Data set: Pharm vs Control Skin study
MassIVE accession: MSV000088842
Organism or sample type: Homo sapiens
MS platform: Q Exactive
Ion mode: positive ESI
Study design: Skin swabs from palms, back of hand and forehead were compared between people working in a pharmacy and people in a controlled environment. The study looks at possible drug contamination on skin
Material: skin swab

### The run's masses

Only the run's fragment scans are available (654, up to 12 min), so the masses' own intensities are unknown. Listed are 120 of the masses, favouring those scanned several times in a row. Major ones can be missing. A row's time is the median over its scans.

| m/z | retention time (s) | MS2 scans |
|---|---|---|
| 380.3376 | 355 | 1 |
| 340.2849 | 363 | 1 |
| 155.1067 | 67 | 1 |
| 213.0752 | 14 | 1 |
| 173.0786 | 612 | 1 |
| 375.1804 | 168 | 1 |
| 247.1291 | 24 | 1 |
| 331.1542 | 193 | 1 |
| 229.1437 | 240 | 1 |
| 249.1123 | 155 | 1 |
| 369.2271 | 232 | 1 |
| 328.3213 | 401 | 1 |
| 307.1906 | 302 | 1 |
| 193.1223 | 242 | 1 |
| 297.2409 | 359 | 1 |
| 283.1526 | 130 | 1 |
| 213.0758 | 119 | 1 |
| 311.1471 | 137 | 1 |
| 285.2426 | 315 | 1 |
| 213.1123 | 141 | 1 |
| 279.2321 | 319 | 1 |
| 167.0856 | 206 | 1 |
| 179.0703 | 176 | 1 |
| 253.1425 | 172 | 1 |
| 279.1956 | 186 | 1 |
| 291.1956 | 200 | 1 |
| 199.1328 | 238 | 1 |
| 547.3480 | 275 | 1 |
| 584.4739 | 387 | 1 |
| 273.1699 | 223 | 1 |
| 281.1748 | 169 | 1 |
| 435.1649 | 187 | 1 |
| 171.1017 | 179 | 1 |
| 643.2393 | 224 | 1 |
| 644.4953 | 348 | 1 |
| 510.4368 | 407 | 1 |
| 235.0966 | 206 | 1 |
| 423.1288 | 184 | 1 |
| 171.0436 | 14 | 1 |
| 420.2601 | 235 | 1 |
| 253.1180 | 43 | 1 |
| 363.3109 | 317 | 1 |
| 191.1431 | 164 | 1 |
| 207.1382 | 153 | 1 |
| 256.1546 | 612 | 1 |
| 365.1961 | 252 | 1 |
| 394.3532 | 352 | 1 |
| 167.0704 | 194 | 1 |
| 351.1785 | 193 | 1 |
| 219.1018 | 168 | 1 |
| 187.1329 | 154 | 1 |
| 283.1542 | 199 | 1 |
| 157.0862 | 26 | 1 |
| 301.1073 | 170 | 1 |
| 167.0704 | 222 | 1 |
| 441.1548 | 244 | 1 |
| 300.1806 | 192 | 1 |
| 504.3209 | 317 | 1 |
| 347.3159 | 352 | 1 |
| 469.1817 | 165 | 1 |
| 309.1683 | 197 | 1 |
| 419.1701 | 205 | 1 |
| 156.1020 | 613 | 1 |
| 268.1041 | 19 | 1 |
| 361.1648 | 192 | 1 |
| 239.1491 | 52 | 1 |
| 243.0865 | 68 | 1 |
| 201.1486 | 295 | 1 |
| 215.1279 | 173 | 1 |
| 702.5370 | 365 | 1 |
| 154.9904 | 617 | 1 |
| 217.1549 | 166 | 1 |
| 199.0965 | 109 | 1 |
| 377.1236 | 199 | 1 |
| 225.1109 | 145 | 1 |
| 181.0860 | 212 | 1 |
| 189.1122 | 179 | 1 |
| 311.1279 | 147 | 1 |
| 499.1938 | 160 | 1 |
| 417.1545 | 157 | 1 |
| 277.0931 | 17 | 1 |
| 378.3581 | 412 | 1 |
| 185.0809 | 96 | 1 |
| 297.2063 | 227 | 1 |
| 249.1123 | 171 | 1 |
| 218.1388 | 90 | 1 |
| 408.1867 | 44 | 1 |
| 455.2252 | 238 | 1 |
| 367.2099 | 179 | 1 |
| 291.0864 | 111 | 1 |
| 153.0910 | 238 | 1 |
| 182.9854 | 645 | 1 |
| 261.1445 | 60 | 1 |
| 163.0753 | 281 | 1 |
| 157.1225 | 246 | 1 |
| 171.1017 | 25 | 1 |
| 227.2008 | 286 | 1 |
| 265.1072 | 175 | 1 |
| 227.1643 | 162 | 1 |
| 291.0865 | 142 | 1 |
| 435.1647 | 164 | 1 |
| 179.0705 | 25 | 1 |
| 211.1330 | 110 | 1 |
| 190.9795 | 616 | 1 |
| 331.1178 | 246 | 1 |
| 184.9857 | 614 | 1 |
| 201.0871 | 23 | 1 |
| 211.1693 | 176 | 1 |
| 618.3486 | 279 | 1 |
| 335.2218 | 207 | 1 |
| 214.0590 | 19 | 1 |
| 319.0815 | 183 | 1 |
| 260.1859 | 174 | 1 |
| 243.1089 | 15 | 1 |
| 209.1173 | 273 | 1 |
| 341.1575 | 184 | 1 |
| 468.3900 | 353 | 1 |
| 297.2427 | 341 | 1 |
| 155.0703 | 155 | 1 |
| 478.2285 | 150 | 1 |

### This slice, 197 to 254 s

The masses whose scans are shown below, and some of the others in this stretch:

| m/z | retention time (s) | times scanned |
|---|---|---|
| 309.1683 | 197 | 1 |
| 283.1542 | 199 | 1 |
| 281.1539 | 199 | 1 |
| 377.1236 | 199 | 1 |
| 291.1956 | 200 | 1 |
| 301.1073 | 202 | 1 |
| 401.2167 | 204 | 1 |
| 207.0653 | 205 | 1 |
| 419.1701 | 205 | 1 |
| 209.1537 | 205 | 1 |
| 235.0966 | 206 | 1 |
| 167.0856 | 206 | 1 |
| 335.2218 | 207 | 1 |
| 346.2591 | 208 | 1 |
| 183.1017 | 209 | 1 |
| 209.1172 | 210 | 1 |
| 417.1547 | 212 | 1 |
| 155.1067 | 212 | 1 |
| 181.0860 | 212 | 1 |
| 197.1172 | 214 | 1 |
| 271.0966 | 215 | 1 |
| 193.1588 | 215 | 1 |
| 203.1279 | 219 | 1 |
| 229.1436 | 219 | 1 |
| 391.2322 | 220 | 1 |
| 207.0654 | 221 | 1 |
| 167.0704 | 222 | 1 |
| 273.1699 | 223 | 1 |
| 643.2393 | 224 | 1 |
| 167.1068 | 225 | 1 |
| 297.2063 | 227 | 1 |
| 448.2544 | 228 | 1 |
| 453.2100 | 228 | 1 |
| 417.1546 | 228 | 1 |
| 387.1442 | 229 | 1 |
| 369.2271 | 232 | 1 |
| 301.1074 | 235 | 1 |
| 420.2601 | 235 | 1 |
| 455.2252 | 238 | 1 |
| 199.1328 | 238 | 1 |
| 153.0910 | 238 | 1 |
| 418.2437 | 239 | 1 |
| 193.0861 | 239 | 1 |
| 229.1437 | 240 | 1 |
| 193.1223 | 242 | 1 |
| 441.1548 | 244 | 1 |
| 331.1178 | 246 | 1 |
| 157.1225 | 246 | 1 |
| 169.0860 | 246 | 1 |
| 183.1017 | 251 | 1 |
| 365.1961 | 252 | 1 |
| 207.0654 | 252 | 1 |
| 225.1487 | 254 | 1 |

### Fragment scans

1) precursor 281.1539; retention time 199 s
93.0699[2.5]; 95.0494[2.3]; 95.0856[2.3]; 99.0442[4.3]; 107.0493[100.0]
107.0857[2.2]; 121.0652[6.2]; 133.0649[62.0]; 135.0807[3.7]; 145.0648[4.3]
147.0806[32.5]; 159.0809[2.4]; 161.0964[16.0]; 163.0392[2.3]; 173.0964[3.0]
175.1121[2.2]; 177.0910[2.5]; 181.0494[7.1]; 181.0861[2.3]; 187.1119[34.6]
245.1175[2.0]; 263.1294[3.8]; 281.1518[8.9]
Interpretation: Ion formula C19H21O2+; adduct and structure open.
Peak formulas, by exact mass:
m/z 281.1518 C19H21O2+ (precursor)
m/z 187.1119 C13H15O+ (C6H6O lost)
m/z 161.0964 C11H13O+
m/z 147.0806 C10H11O+
m/z 145.0648 C10H9O+
m/z 133.0649 C9H9O+
m/z 121.0652 C8H9O+
m/z 107.0493 C7H7O+
m/z 99.0442 C5H7O2+

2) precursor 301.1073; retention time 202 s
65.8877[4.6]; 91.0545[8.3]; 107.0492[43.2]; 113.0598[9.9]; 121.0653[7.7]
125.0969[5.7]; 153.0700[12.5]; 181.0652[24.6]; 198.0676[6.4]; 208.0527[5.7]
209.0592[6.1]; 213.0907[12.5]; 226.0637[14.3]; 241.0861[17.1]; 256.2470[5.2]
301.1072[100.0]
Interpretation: Ion formula C17H17O5+; adduct and structure open.
Peak formulas, by exact mass:
m/z 301.1072 C17H17O5+ (precursor)
m/z 241.0861 C15H13O3+ (C2H4O2 lost)
m/z 226.0637 C14H10O3+•
m/z 213.0907 C14H13O2+ (C3H4O3 lost)
m/z 209.0592 C14H9O2+ (C3H8O3 lost)
m/z 208.0527 C14H8O2+•
m/z 198.0676 C13H10O2+•
m/z 181.0652 C13H9O+
m/z 153.0700 C12H9+
m/z 121.0653 C8H9O+
m/z 113.0598 C6H9O2+
m/z 107.0492 C7H7O+
m/z 91.0545 C7H7+
Possible structures for C17H16O5 [M+H]+ (probability):
methyl 2-(5-formyl-2-methoxyphenoxy)-2-phenylacetate, COC(=O)C(Oc1cc(C=O)ccc1OC)c1ccccc1 (0.07)
COC(=O)C1Oc2ccccc2Cc2cccc(OC)c2O1 (0.06)
COC(=O)c1c(O)cc(OC)cc1C=Cc1ccc(O)cc1 (0.04)
4'-Hydroxy-3,4-dimethoxydalbergione, C=CC(C1=CC(=O)C(OC)=C(OC)C1=O)c1ccc(O)cc1 (0.03)
something else (0.80)

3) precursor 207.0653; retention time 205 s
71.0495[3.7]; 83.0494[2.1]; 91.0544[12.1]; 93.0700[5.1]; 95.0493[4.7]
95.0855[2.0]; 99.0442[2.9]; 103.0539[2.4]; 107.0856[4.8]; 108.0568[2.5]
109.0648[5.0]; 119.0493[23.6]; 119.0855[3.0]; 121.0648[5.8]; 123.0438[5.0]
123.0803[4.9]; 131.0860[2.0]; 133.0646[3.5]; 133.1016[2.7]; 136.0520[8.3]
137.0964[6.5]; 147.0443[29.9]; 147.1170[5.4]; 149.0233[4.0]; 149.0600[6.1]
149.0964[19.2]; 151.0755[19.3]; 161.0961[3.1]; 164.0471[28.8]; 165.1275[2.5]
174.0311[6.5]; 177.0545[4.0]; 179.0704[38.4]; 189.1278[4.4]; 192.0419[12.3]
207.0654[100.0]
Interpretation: Ion formula C11H11O4+; adduct and structure open.
Peak formulas, by exact mass:
m/z 207.0654 C11H11O4+ (precursor)
m/z 192.0419 C10H8O4+•
m/z 179.0704 C10H11O3+ (CO lost)
m/z 177.0545 C10H9O3+ (CH2O lost)
m/z 174.0311 C10H6O3+•
m/z 164.0471 C9H8O3+•
m/z 151.0755 C9H11O2+ (C2O2 lost)
m/z 149.0600 C9H9O2+ (C2H2O2 lost)
m/z 149.0233 C8H5O3+ (C3H6O lost)
m/z 147.0443 C9H7O2+ (C2H4O2 lost)
m/z 136.0520 C8H8O2+•
m/z 133.0646 C9H9O+ (C2H2O3 lost)
m/z 123.0803 C8H11O+ (C3O3 lost)
m/z 123.0438 C7H7O2+ (C4H4O2 lost)
m/z 121.0648 C8H9O+ (C3H2O3 lost)
m/z 119.0855 C9H11+ (C2O4 lost)
m/z 119.0493 C8H7O+ (C3H4O3 lost)
m/z 109.0648 C7H9O+ (C4H2O3 lost)
m/z 107.0856 C8H11+ (C3O4 lost)
m/z 103.0539 C8H7+
m/z 99.0442 C5H7O2+
m/z 95.0493 C6H7O+
m/z 93.0700 C7H9+
m/z 91.0544 C7H7+
m/z 83.0494 C5H7O+
m/z 71.0495 C4H7O+

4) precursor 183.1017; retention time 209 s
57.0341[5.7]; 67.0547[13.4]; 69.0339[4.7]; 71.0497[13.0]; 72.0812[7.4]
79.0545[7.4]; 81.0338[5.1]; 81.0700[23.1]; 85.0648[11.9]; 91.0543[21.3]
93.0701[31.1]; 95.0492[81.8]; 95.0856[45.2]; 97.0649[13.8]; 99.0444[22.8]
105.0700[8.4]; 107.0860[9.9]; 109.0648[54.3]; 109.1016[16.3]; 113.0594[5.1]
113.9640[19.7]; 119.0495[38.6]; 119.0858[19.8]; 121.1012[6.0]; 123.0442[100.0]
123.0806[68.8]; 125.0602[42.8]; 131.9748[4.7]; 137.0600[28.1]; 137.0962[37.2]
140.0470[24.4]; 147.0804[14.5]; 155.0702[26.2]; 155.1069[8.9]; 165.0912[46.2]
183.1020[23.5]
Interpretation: Ion formula C10H15O3+; adduct and structure open.
Peak formulas, by exact mass:
m/z 183.1020 C10H15O3+ (precursor)
m/z 165.0912 C10H13O2+ (H2O lost)
m/z 155.1069 C9H15O2+ (CO lost)
m/z 155.0702 C8H11O3+ (C2H4 lost)
m/z 147.0804 C10H11O+ (2 H2O lost)
m/z 140.0470 C7H8O3+•
m/z 137.0962 C9H13O+ (CH2O2 lost)
m/z 137.0600 C8H9O2+ (C2H6O lost)
m/z 125.0602 C7H9O2+ (C3H6O lost)
m/z 123.0806 C8H11O+ (C2H4O2 lost)
m/z 123.0442 C7H7O2+ (C3H8O lost)
m/z 121.1012 C9H13+ (CH2O3 lost)
m/z 119.0858 C9H11+ (CH2O2 + H2O lost)
m/z 119.0495 C8H7O+
m/z 113.0594 C6H9O2+ (C4H6O lost)
m/z 109.1016 C8H13+ (C2H2O3 lost)
m/z 109.0648 C7H9O+ (C3H6O2 lost)
m/z 107.0860 C8H11+ (C2H4O3 lost)
m/z 105.0700 C8H9+ (C2H6O3 lost)
m/z 99.0444 C5H7O2+ (C5H8O lost)
m/z 97.0649 C6H9O+ (C4H6O2 lost)
m/z 95.0856 C7H11+ (C3H4O3 lost)
m/z 95.0492 C6H7O+ (C4H8O2 lost)
m/z 93.0701 C7H9+ (C3H6O3 lost)
m/z 91.0543 C7H7+ (C3H8O3 lost)
m/z 85.0648 C5H9O+ (C5H6O2 lost)
m/z 81.0700 C6H9+
m/z 81.0338 C5H5O+
m/z 79.0545 C6H7+
m/z 71.0497 C4H7O+
m/z 69.0339 C4H5O+
m/z 67.0547 C5H7+
m/z 57.0341 C3H5O+

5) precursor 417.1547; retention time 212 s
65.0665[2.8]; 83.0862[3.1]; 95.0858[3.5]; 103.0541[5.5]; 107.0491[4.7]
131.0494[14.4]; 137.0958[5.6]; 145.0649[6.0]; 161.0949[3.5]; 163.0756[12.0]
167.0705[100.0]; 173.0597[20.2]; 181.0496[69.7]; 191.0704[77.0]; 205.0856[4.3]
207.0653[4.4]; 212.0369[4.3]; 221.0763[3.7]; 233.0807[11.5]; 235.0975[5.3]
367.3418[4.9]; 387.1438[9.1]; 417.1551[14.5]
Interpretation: Ion formula C22H25O8+; adduct and structure open. Class: Furanoid lignans.
Peak formulas, by exact mass:
m/z 417.1551 C22H25O8+ (precursor)
m/z 387.1438 C21H23O7+ (CH2O lost)
m/z 235.0975 C13H15O4+
m/z 233.0807 C13H13O4+
m/z 207.0653 C11H11O4+
m/z 205.0856 C12H13O3+
m/z 191.0704 C11H11O3+
m/z 181.0496 C9H9O4+
m/z 173.0597 C11H9O2+
m/z 167.0705 C9H11O3+
m/z 163.0756 C10H11O2+
m/z 145.0649 C10H9O+
m/z 137.0958 C9H13O+
m/z 131.0494 C9H7O+
m/z 107.0491 C7H7O+
m/z 103.0541 C8H7+

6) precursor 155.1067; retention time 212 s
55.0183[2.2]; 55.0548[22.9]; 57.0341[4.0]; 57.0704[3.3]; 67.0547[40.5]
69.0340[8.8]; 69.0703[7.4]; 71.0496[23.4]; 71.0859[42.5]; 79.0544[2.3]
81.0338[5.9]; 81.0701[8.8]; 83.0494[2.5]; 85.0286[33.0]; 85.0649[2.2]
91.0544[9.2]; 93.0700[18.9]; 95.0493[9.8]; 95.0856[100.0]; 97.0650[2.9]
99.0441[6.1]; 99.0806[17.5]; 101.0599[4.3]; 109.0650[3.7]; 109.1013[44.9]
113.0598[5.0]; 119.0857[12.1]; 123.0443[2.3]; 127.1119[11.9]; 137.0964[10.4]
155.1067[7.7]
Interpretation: Ion formula C9H15O2+; adduct and structure open.
Peak formulas, by exact mass:
m/z 155.1067 C9H15O2+ (precursor)
m/z 137.0964 C9H13O+ (H2O lost)
m/z 127.1119 C8H15O+ (CO lost)
m/z 119.0857 C9H11+ (2 H2O lost)
m/z 113.0598 C6H9O2+ (C3H6 lost)
m/z 109.1013 C8H13+ (CH2O2 lost)
m/z 101.0599 C5H9O2+ (C4H6 lost)
m/z 99.0806 C6H11O+ (C3H4O lost)
m/z 99.0441 C5H7O2+ (C4H8 lost)
m/z 95.0856 C7H11+ (C2H4O2 lost)
m/z 95.0493 C6H7O+ (C3H8O lost)
m/z 93.0700 C7H9+ (C2H6O2 lost)
m/z 91.0544 C7H7+
m/z 85.0286 C4H5O2+ (C5H10 lost)
m/z 81.0701 C6H9+ (C3H6O2 lost)
m/z 81.0338 C5H5O+ (C4H10O lost)
m/z 71.0859 C5H11+ (C4H4O2 lost)
m/z 71.0496 C4H7O+ (C5H8O lost)
m/z 69.0703 C5H9+ (C4H6O2 lost)
m/z 69.0340 C4H5O+ (C5H10O lost)
m/z 67.0547 C5H7+ (C4H8O2 lost)
m/z 55.0548 C4H7+

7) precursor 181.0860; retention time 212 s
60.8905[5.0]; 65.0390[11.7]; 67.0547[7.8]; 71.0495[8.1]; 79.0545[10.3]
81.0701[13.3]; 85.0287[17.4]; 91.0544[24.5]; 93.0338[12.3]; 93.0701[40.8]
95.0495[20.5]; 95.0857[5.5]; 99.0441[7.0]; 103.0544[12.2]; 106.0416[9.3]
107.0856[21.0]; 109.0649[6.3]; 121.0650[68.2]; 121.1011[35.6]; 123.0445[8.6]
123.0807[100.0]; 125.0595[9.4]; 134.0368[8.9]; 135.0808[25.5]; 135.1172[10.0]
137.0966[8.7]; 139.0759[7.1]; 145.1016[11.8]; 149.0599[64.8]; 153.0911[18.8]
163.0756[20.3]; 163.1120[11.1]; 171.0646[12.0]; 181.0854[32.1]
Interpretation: Ion formula C10H13O3+; adduct and structure open.
Peak formulas, by exact mass:
m/z 181.0854 C10H13O3+ (precursor)
m/z 163.0756 C10H11O2+ (H2O lost)
m/z 153.0911 C9H13O2+ (CO lost)
m/z 149.0599 C9H9O2+ (CH4O lost)
m/z 139.0759 C8H11O2+ (C2H2O lost)
m/z 137.0966 C9H13O+ (CO2 lost)
m/z 135.0808 C9H11O+ (CH2O2 lost)
m/z 125.0595 C7H9O2+ (C3H4O lost)
m/z 123.0807 C8H11O+ (C2H2O2 lost)
m/z 123.0445 C7H7O2+ (C3H6O lost)
m/z 121.0650 C8H9O+ (C2H4O2 lost)
m/z 109.0649 C7H9O+ (C3H4O2 lost)
m/z 107.0856 C8H11+ (C2H2O3 lost)
m/z 103.0544 C8H7+ (C2H6O3 lost)
m/z 99.0441 C5H7O2+ (C5H6O lost)
m/z 95.0857 C7H11+ (C3H2O3 lost)
m/z 95.0495 C6H7O+ (C4H6O2 lost)
m/z 93.0701 C7H9+ (C3H4O3 lost)
m/z 93.0338 C6H5O+ (C4H8O2 lost)
m/z 91.0544 C7H7+ (C3H6O3 lost)
m/z 85.0287 C4H5O2+ (C6H8O lost)
m/z 81.0701 C6H9+
m/z 79.0545 C6H7+
m/z 71.0495 C4H7O+
m/z 67.0547 C5H7+
m/z 65.0390 C5H5+

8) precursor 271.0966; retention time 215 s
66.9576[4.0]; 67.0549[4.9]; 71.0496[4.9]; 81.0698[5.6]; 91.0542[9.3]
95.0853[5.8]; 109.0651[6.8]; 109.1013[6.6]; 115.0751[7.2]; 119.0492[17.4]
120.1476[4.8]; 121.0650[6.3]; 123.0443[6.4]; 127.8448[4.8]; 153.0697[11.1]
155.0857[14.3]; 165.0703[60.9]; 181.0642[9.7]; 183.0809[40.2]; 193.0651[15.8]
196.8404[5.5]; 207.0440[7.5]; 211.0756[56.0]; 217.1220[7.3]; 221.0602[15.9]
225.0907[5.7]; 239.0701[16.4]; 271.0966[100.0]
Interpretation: Ion C16H15O4+, likely [M+H]+ of C16H14O4; structure open. Class: Stilbenes.
Peak formulas, by exact mass:
m/z 271.0966 C16H15O4+ (precursor)
m/z 239.0701 C15H11O3+ (CH4O lost)
m/z 225.0907 C15H13O2+ (CH2O2 lost)
m/z 221.0602 C15H9O2+
m/z 211.0756 C14H11O2+ (C2H4O2 lost)
m/z 193.0651 C14H9O+ (C2H6O3 lost)
m/z 183.0809 C13H11O+ (C3H4O3 lost)
m/z 181.0642 C13H9O+ (C3H6O3 lost)
m/z 165.0703 C13H9+
m/z 155.0857 C12H11+
m/z 153.0697 C12H9+
m/z 123.0443 C7H7O2+
m/z 121.0650 C8H9O+
m/z 119.0492 C8H7O+
m/z 109.0651 C7H9O+
m/z 91.0542 C7H7+
m/z 81.0698 C6H9+
m/z 71.0496 C4H7O+
m/z 67.0549 C5H7+
Possible structures for C16H14O4 [M+H]+ (probability):
COc1cc(C=Cc2ccc(O)c(C=O)c2)ccc1O (0.12)
COc1cc(C=Cc2ccc(O)cc2)cc(C=O)c1O (in silico) (0.05)
something else (0.83)

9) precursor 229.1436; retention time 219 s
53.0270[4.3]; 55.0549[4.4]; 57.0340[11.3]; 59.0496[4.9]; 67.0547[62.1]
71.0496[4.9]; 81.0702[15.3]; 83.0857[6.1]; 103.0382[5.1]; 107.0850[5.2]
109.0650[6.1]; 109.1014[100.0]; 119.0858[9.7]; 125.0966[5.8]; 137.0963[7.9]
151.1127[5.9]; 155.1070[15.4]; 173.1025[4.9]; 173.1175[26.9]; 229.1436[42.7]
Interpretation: Ion C12H21O4+, likely [M+H]+ of C12H20O4; structure open.
Peak formulas, by exact mass:
m/z 229.1436 C12H21O4+ (precursor)
m/z 173.1175 C9H17O3+ (C3H4O lost)
m/z 155.1070 C9H15O2+ (C3H6O2 lost)
m/z 151.1127 C10H15O+ (C2H6O3 lost)
m/z 137.0963 C9H13O+ (C3H8O3 lost)
m/z 125.0966 C8H13O+
m/z 119.0858 C9H11+
m/z 109.1014 C8H13+
m/z 109.0650 C7H9O+
m/z 107.0850 C8H11+
m/z 103.0382 C4H7O3+
m/z 83.0857 C6H11+
m/z 81.0702 C6H9+
m/z 71.0496 C4H7O+
m/z 67.0547 C5H7+
m/z 59.0496 C3H7O+
m/z 57.0340 C3H5O+
m/z 55.0549 C4H7+

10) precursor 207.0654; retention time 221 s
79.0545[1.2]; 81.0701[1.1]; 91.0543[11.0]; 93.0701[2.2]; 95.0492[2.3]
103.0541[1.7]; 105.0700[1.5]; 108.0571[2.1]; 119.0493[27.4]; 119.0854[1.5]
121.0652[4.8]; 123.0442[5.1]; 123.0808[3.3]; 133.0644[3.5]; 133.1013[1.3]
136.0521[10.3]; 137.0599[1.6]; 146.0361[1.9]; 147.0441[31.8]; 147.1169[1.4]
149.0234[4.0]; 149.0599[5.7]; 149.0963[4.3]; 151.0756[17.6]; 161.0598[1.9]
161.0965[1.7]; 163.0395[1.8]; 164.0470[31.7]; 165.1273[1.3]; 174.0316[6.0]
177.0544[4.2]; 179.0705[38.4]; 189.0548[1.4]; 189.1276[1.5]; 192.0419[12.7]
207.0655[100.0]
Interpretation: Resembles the [M+H-H2O]+ spectrum of 3,4-Dimethoxycinnamic acid (COc1ccc(C=CC(=O)O)cc1OC, m/z 191.0703); the precursor differs by +O. That gives C11H11O4+. The scaffold is a hypothesis.
Peak formulas, by exact mass:
m/z 207.0655 C11H11O4+ (precursor)
m/z 192.0419 C10H8O4+•
m/z 179.0705 C10H11O3+ (CO lost)
m/z 177.0544 C10H9O3+ (CH2O lost)
m/z 164.0470 C9H8O3+•
m/z 163.0395 C9H7O3+ (C2H4O lost)
m/z 161.0598 C10H9O2+ (CH2O2 lost)
m/z 151.0756 C9H11O2+ (C2O2 lost)
m/z 149.0599 C9H9O2+ (C2H2O2 lost)
m/z 149.0234 C8H5O3+ (C3H6O lost)
m/z 147.0441 C9H7O2+ (C2H4O2 lost)
m/z 136.0521 C8H8O2+•
m/z 133.0644 C9H9O+ (C2H2O3 lost)
m/z 123.0442 C7H7O2+ (C4H4O2 lost)
m/z 121.0652 C8H9O+ (C3H2O3 lost)
m/z 119.0493 C8H7O+ (C3H4O3 lost)
m/z 105.0700 C8H9+
m/z 103.0541 C8H7+
m/z 95.0492 C6H7O+
m/z 91.0543 C7H7+
m/z 79.0545 C6H7+

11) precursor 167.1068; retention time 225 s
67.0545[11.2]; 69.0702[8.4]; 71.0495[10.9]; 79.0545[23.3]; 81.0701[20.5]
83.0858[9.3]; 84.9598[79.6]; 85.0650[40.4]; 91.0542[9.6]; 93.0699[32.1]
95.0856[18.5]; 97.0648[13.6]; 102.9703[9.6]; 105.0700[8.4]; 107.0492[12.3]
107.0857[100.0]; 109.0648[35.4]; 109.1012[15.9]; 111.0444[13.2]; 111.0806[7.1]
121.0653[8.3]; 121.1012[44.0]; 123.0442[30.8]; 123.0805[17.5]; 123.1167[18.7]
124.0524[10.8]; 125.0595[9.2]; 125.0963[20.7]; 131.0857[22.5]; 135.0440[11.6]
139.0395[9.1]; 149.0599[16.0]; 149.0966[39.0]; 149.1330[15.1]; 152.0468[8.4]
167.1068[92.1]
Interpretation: Ion formula C10H15O2+; adduct and structure open.
Peak formulas, by exact mass:
m/z 167.1068 C10H15O2+ (precursor)
m/z 149.0966 C10H13O+ (H2O lost)
m/z 131.0857 C10H11+ (2 H2O lost)
m/z 125.0963 C8H13O+ (C2H2O lost)
m/z 125.0595 C7H9O2+ (C3H6 lost)
m/z 124.0524 C7H8O2+•
m/z 123.1167 C9H15+ (CO2 lost)
m/z 123.0805 C8H11O+ (C2H4O lost)
m/z 123.0442 C7H7O2+ (C3H8 lost)
m/z 121.1012 C9H13+ (CH2O2 lost)
m/z 121.0653 C8H9O+ (C2H6O lost)
m/z 111.0806 C7H11O+ (C3H4O lost)
m/z 111.0444 C6H7O2+ (C4H8 lost)
m/z 109.1012 C8H13+ (C2H2O2 lost)
m/z 109.0648 C7H9O+ (C3H6O lost)
m/z 107.0857 C8H11+ (C2H4O2 lost)
m/z 107.0492 C7H7O+ (C3H8O lost)
m/z 105.0700 C8H9+ (C2H6O2 lost)
m/z 97.0648 C6H9O+ (C4H6O lost)
m/z 95.0856 C7H11+ (C3H4O2 lost)
m/z 93.0699 C7H9+ (C3H6O2 lost)
m/z 91.0542 C7H7+ (C3H8O2 lost)
m/z 85.0650 C5H9O+ (C5H6O lost)
m/z 83.0858 C6H11+ (C4H4O2 lost)
m/z 81.0701 C6H9+ (C4H6O2 lost)
m/z 79.0545 C6H7+ (C4H8O2 lost)
m/z 71.0495 C4H7O+ (C6H8O lost)
m/z 69.0702 C5H9+ (C5H6O2 lost)
m/z 67.0545 C5H7+

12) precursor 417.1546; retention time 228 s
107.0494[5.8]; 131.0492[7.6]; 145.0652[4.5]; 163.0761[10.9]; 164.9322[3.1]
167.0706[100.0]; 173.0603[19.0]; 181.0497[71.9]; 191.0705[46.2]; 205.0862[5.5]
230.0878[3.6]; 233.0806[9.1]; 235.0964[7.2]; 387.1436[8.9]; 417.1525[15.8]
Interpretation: Ion formula C22H25O8+; adduct and structure open. Class: Furanoid lignans.
Peak formulas, by exact mass:
m/z 417.1525 C22H25O8+ (precursor)
m/z 387.1436 C21H23O7+ (CH2O lost)
m/z 235.0964 C13H15O4+
m/z 233.0806 C13H13O4+
m/z 205.0862 C12H13O3+
m/z 191.0705 C11H11O3+
m/z 181.0497 C9H9O4+
m/z 173.0603 C11H9O2+
m/z 167.0706 C9H11O3+
m/z 163.0761 C10H11O2+
m/z 145.0652 C10H9O+
m/z 131.0492 C9H7O+
m/z 107.0494 C7H7O+

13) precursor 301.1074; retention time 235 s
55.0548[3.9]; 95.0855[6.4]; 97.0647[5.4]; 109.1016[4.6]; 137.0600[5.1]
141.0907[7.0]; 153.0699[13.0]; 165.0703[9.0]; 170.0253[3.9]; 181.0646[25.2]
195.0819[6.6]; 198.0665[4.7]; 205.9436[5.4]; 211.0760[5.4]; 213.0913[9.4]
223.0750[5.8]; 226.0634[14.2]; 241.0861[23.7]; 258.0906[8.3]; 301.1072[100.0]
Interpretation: Ion formula C17H17O5+; adduct and structure open.
Peak formulas, by exact mass:
m/z 301.1072 C17H17O5+ (precursor)
m/z 241.0861 C15H13O3+ (C2H4O2 lost)
m/z 226.0634 C14H10O3+•
m/z 223.0750 C15H11O2+ (C2H6O3 lost)
m/z 213.0913 C14H13O2+ (C3H4O3 lost)
m/z 211.0760 C14H11O2+ (C3H6O3 lost)
m/z 181.0646 C13H9O+
m/z 165.0703 C13H9+
m/z 153.0699 C12H9+
m/z 137.0600 C8H9O2+
m/z 97.0647 C6H9O+
m/z 95.0855 C7H11+
m/z 55.0548 C4H7+

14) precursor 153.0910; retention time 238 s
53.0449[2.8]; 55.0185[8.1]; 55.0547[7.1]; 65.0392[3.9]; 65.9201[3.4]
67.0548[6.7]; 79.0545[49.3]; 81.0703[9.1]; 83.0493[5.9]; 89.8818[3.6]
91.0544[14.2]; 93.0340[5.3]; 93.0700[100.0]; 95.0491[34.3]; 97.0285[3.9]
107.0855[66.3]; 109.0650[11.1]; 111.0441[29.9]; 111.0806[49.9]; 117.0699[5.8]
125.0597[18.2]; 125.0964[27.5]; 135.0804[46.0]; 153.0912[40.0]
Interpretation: Ion formula C9H13O2+; adduct and structure open.
Peak formulas, by exact mass:
m/z 153.0912 C9H13O2+ (precursor)
m/z 135.0804 C9H11O+ (H2O lost)
m/z 125.0964 C8H13O+ (CO lost)
m/z 125.0597 C7H9O2+ (C2H4 lost)
m/z 117.0699 C9H9+ (2 H2O lost)
m/z 111.0806 C7H11O+ (C2H2O lost)
m/z 111.0441 C6H7O2+ (C3H6 lost)
m/z 109.0650 C7H9O+ (C2H4O lost)
m/z 107.0855 C8H11+ (CH2O2 lost)
m/z 95.0491 C6H7O+ (C3H6O lost)
m/z 93.0700 C7H9+ (C2H4O2 lost)
m/z 93.0340 C6H5O+ (C3H8O lost)
m/z 91.0544 C7H7+ (C2H6O2 lost)
m/z 83.0493 C5H7O+ (C4H6O lost)
m/z 81.0703 C6H9+ (C3H4O2 lost)
m/z 79.0545 C6H7+ (C3H6O2 lost)
m/z 67.0548 C5H7+ (C4H6O2 lost)
m/z 55.0547 C4H7+ (C5H6O2 lost)
m/z 55.0185 C3H3O+ (C6H10O lost)

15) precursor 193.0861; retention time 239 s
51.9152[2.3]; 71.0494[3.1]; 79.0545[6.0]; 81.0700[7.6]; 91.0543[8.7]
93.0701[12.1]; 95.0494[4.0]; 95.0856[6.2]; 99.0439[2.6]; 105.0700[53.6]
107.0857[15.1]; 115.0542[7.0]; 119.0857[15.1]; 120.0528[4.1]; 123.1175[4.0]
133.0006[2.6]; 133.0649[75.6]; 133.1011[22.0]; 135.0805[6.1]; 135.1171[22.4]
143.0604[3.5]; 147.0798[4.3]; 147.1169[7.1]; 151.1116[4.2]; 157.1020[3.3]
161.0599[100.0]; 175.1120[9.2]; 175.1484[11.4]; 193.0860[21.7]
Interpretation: Ion formula C11H13O3+; adduct and structure open.
Peak formulas, by exact mass:
m/z 193.0860 C11H13O3+ (precursor)
m/z 161.0599 C10H9O2+ (CH4O lost)
m/z 147.0798 C10H11O+ (CH2O2 lost)
m/z 135.0805 C9H11O+ (C2H2O2 lost)
m/z 133.0649 C9H9O+ (C2H4O2 lost)
m/z 119.0857 C9H11+ (C2H2O3 lost)
m/z 115.0542 C9H7+ (C2H6O3 lost)
m/z 107.0857 C8H11+ (C3H2O3 lost)
m/z 105.0700 C8H9+ (C3H4O3 lost)
m/z 95.0856 C7H11+ (C4H2O3 lost)
m/z 93.0701 C7H9+
m/z 91.0543 C7H7+
m/z 81.0700 C6H9+
m/z 79.0545 C6H7+

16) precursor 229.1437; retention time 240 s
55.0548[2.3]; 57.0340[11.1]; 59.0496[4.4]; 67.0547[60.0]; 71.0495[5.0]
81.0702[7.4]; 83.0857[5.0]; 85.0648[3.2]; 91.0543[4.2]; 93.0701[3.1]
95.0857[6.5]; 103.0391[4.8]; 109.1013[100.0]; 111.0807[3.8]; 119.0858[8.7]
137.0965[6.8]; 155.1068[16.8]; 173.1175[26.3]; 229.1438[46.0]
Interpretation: Ion C12H21O4+, likely [M+H]+ of C12H20O4; structure open.
Peak formulas, by exact mass:
m/z 229.1438 C12H21O4+ (precursor)
m/z 173.1175 C9H17O3+ (C3H4O lost)
m/z 155.1068 C9H15O2+ (C3H6O2 lost)
m/z 137.0965 C9H13O+ (C3H8O3 lost)
m/z 119.0858 C9H11+
m/z 109.1013 C8H13+
m/z 103.0391 C4H7O3+
m/z 95.0857 C7H11+
m/z 91.0543 C7H7+
m/z 83.0857 C6H11+
m/z 81.0702 C6H9+
m/z 71.0495 C4H7O+
m/z 67.0547 C5H7+
m/z 59.0496 C3H7O+
m/z 57.0340 C3H5O+

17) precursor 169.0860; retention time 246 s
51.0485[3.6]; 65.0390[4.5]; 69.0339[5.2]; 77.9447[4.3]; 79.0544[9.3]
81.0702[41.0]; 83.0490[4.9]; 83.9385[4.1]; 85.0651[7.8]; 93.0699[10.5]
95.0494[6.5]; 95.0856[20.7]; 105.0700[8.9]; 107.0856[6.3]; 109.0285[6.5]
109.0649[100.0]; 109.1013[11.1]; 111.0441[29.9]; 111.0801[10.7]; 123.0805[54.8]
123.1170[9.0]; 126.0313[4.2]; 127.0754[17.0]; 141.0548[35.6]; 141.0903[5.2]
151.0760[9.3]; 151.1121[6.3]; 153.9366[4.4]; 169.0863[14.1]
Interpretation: Ion C9H13O3+, likely [M+H]+ of C9H12O3; structure open.
Peak formulas, by exact mass:
m/z 169.0863 C9H13O3+ (precursor)
m/z 151.0760 C9H11O2+ (H2O lost)
m/z 141.0903 C8H13O2+ (CO lost)
m/z 141.0548 C7H9O3+ (C2H4 lost)
m/z 127.0754 C7H11O2+ (C2H2O lost)
m/z 123.0805 C8H11O+ (CH2O2 lost)
m/z 111.0801 C7H11O+ (C2H2O2 lost)
m/z 111.0441 C6H7O2+ (C3H6O lost)
m/z 109.0649 C7H9O+ (C2H4O2 lost)
m/z 109.0285 C6H5O2+ (C3H8O lost)
m/z 107.0856 C8H11+ (CH2O3 lost)
m/z 105.0700 C8H9+ (CH2O2 + H2O lost)
m/z 95.0856 C7H11+ (C2H2O3 lost)
m/z 95.0494 C6H7O+ (C3H6O2 lost)
m/z 93.0699 C7H9+ (C2H4O3 lost)
m/z 85.0651 C5H9O+ (C4H4O2 lost)
m/z 83.0490 C5H7O+ (C4H6O2 lost)
m/z 81.0702 C6H9+ (C3H4O3 lost)
m/z 79.0544 C6H7+ (C3H6O3 lost)
m/z 69.0339 C4H5O+
m/z 65.0390 C5H5+
Possible structures for C9H12O3 [M+H]+ (probability):
3-methyl-2-(3-oxobutyl)-2H-furan-5-one, CC(=O)CCC1OC(=O)C=C1C (0.24)
CC(=O)CCC1=C(C)COC1=O (in silico) (0.08)
3,5-dimethyl-5-(2-oxopropyl)furan-2-one, CC(=O)CC1(C)C=C(C)C(=O)O1 (0.05)
2-(3-oxobutyl)cyclopentane-1,3-dione, CC(=O)CCC1C(=O)CCC1=O (0.03)
something else (0.60)

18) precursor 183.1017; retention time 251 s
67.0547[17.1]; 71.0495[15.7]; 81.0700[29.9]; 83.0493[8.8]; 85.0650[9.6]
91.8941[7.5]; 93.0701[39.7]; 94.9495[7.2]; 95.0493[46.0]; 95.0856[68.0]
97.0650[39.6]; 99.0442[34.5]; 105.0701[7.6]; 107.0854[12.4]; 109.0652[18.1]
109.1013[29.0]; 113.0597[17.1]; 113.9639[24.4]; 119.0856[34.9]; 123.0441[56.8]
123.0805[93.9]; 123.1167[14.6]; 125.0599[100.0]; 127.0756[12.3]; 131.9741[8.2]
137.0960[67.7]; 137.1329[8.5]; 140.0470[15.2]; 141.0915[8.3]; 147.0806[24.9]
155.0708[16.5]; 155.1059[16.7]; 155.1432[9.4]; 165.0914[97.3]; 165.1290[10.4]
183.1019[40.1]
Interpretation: Ion C10H15O3+, likely [M+H]+ of C10H14O3; structure open.
Peak formulas, by exact mass:
m/z 183.1019 C10H15O3+ (precursor)
m/z 165.0914 C10H13O2+ (H2O lost)
m/z 155.1059 C9H15O2+ (CO lost)
m/z 155.0708 C8H11O3+ (C2H4 lost)
m/z 147.0806 C10H11O+ (2 H2O lost)
m/z 141.0915 C8H13O2+ (C2H2O lost)
m/z 140.0470 C7H8O3+•
m/z 137.0960 C9H13O+ (CH2O2 lost)
m/z 127.0756 C7H11O2+ (C3H4O lost)
m/z 125.0599 C7H9O2+ (C3H6O lost)
m/z 123.0805 C8H11O+ (C2H4O2 lost)
m/z 123.0441 C7H7O2+ (C3H8O lost)
m/z 119.0856 C9H11+ (CH2O2 + H2O lost)
m/z 113.0597 C6H9O2+ (C4H6O lost)
m/z 109.1013 C8H13+ (C2H2O3 lost)
m/z 109.0652 C7H9O+ (C3H6O2 lost)
m/z 107.0854 C8H11+ (C2H4O3 lost)
m/z 105.0701 C8H9+ (C2H6O3 lost)
m/z 99.0442 C5H7O2+ (C5H8O lost)
m/z 97.0650 C6H9O+ (C4H6O2 lost)
m/z 95.0856 C7H11+ (C3H4O3 lost)
m/z 95.0493 C6H7O+ (C4H8O2 lost)
m/z 93.0701 C7H9+ (C3H6O3 lost)
m/z 85.0650 C5H9O+ (C5H6O2 lost)
m/z 83.0493 C5H7O+
m/z 81.0700 C6H9+
m/z 71.0495 C4H7O+
m/z 67.0547 C5H7+

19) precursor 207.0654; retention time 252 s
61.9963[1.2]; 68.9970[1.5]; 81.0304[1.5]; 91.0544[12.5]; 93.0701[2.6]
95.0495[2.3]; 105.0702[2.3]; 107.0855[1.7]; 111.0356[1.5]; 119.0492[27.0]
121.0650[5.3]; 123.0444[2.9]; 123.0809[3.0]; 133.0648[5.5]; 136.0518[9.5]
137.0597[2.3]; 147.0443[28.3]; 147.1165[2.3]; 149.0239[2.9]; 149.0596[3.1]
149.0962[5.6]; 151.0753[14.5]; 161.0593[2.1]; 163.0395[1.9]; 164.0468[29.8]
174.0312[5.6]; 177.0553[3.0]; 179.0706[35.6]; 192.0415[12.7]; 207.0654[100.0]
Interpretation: Ion C11H11O4+, likely [M+H]+ of C11H10O4; structure open.
Peak formulas, by exact mass:
m/z 207.0654 C11H11O4+ (precursor)
m/z 192.0415 C10H8O4+•
m/z 179.0706 C10H11O3+ (CO lost)
m/z 177.0553 C10H9O3+ (CH2O lost)
m/z 174.0312 C10H6O3+•
m/z 164.0468 C9H8O3+•
m/z 163.0395 C9H7O3+ (C2H4O lost)
m/z 161.0593 C10H9O2+ (CH2O2 lost)
m/z 151.0753 C9H11O2+ (C2O2 lost)
m/z 149.0596 C9H9O2+ (C2H2O2 lost)
m/z 149.0239 C8H5O3+ (C3H6O lost)
m/z 147.0443 C9H7O2+ (C2H4O2 lost)
m/z 137.0597 C8H9O2+ (C3H2O2 lost)
m/z 136.0518 C8H8O2+•
m/z 133.0648 C9H9O+ (C2H2O3 lost)
m/z 123.0809 C8H11O+ (C3O3 lost)
m/z 123.0444 C7H7O2+ (C4H4O2 lost)
m/z 121.0650 C8H9O+ (C3H2O3 lost)
m/z 119.0492 C8H7O+ (C3H4O3 lost)
m/z 107.0855 C8H11+ (C3O4 lost)
m/z 105.0702 C8H9+
m/z 95.0495 C6H7O+
m/z 93.0701 C7H9+
m/z 91.0544 C7H7+
m/z 68.9970 C3HO2+

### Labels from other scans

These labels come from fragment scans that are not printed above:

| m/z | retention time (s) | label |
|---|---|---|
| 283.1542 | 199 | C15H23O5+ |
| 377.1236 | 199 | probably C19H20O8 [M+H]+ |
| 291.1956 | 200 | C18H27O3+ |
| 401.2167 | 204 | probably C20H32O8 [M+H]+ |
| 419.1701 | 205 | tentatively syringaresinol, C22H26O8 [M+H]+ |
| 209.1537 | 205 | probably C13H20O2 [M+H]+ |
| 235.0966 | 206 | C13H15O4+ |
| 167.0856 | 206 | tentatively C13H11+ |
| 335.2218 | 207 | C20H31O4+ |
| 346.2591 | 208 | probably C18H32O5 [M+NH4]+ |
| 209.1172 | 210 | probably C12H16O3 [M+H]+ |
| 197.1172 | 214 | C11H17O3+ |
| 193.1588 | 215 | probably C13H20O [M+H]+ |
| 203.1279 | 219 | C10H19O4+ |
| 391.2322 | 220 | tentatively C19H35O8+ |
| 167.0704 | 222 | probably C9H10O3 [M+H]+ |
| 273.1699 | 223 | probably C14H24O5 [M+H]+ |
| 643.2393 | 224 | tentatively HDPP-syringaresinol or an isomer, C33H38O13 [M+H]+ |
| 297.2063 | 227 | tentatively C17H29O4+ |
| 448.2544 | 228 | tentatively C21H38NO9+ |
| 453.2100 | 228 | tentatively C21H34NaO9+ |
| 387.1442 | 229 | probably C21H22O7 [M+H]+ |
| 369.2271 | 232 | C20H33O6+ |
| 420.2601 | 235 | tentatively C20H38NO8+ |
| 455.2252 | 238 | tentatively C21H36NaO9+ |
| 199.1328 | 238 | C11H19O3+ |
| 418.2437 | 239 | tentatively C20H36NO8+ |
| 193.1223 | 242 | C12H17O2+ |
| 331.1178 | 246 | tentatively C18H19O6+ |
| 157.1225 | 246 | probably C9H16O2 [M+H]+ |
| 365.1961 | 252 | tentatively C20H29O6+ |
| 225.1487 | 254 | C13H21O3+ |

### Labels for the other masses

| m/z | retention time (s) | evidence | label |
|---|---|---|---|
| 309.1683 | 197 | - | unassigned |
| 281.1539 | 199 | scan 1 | C19H21O2+ |
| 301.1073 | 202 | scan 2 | C17H17O5+ |
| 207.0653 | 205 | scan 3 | C11H11O4+ |
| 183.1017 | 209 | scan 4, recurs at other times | C10H15O3+ (perhaps background, or a peak's tail) |
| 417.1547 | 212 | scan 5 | C22H25O8+ |
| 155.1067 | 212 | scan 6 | C9H15O2+ |
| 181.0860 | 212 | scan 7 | C10H13O3+ |
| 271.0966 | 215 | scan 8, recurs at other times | probably C16H14O4 [M+H]+ (perhaps background, or a peak's tail) |
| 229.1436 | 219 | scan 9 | probably C12H20O4 [M+H]+ |
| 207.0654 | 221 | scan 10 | C11H11O4+ |
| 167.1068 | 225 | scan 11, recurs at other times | C10H15O2+ (perhaps background, or a peak's tail) |
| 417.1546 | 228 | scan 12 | C22H25O8+ |
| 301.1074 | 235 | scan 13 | C17H17O5+ |
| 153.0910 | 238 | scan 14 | C9H13O2+ |
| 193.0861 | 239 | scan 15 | C11H13O3+ |
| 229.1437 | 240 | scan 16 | probably C12H20O4 [M+H]+ |
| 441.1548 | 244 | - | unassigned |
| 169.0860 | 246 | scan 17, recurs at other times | probably C9H12O3 [M+H]+ (perhaps background, or a peak's tail) |
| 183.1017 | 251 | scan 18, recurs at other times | probably C10H14O3 [M+H]+ (perhaps background, or a peak's tail) |
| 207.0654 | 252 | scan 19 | probably C11H10O4 [M+H]+ |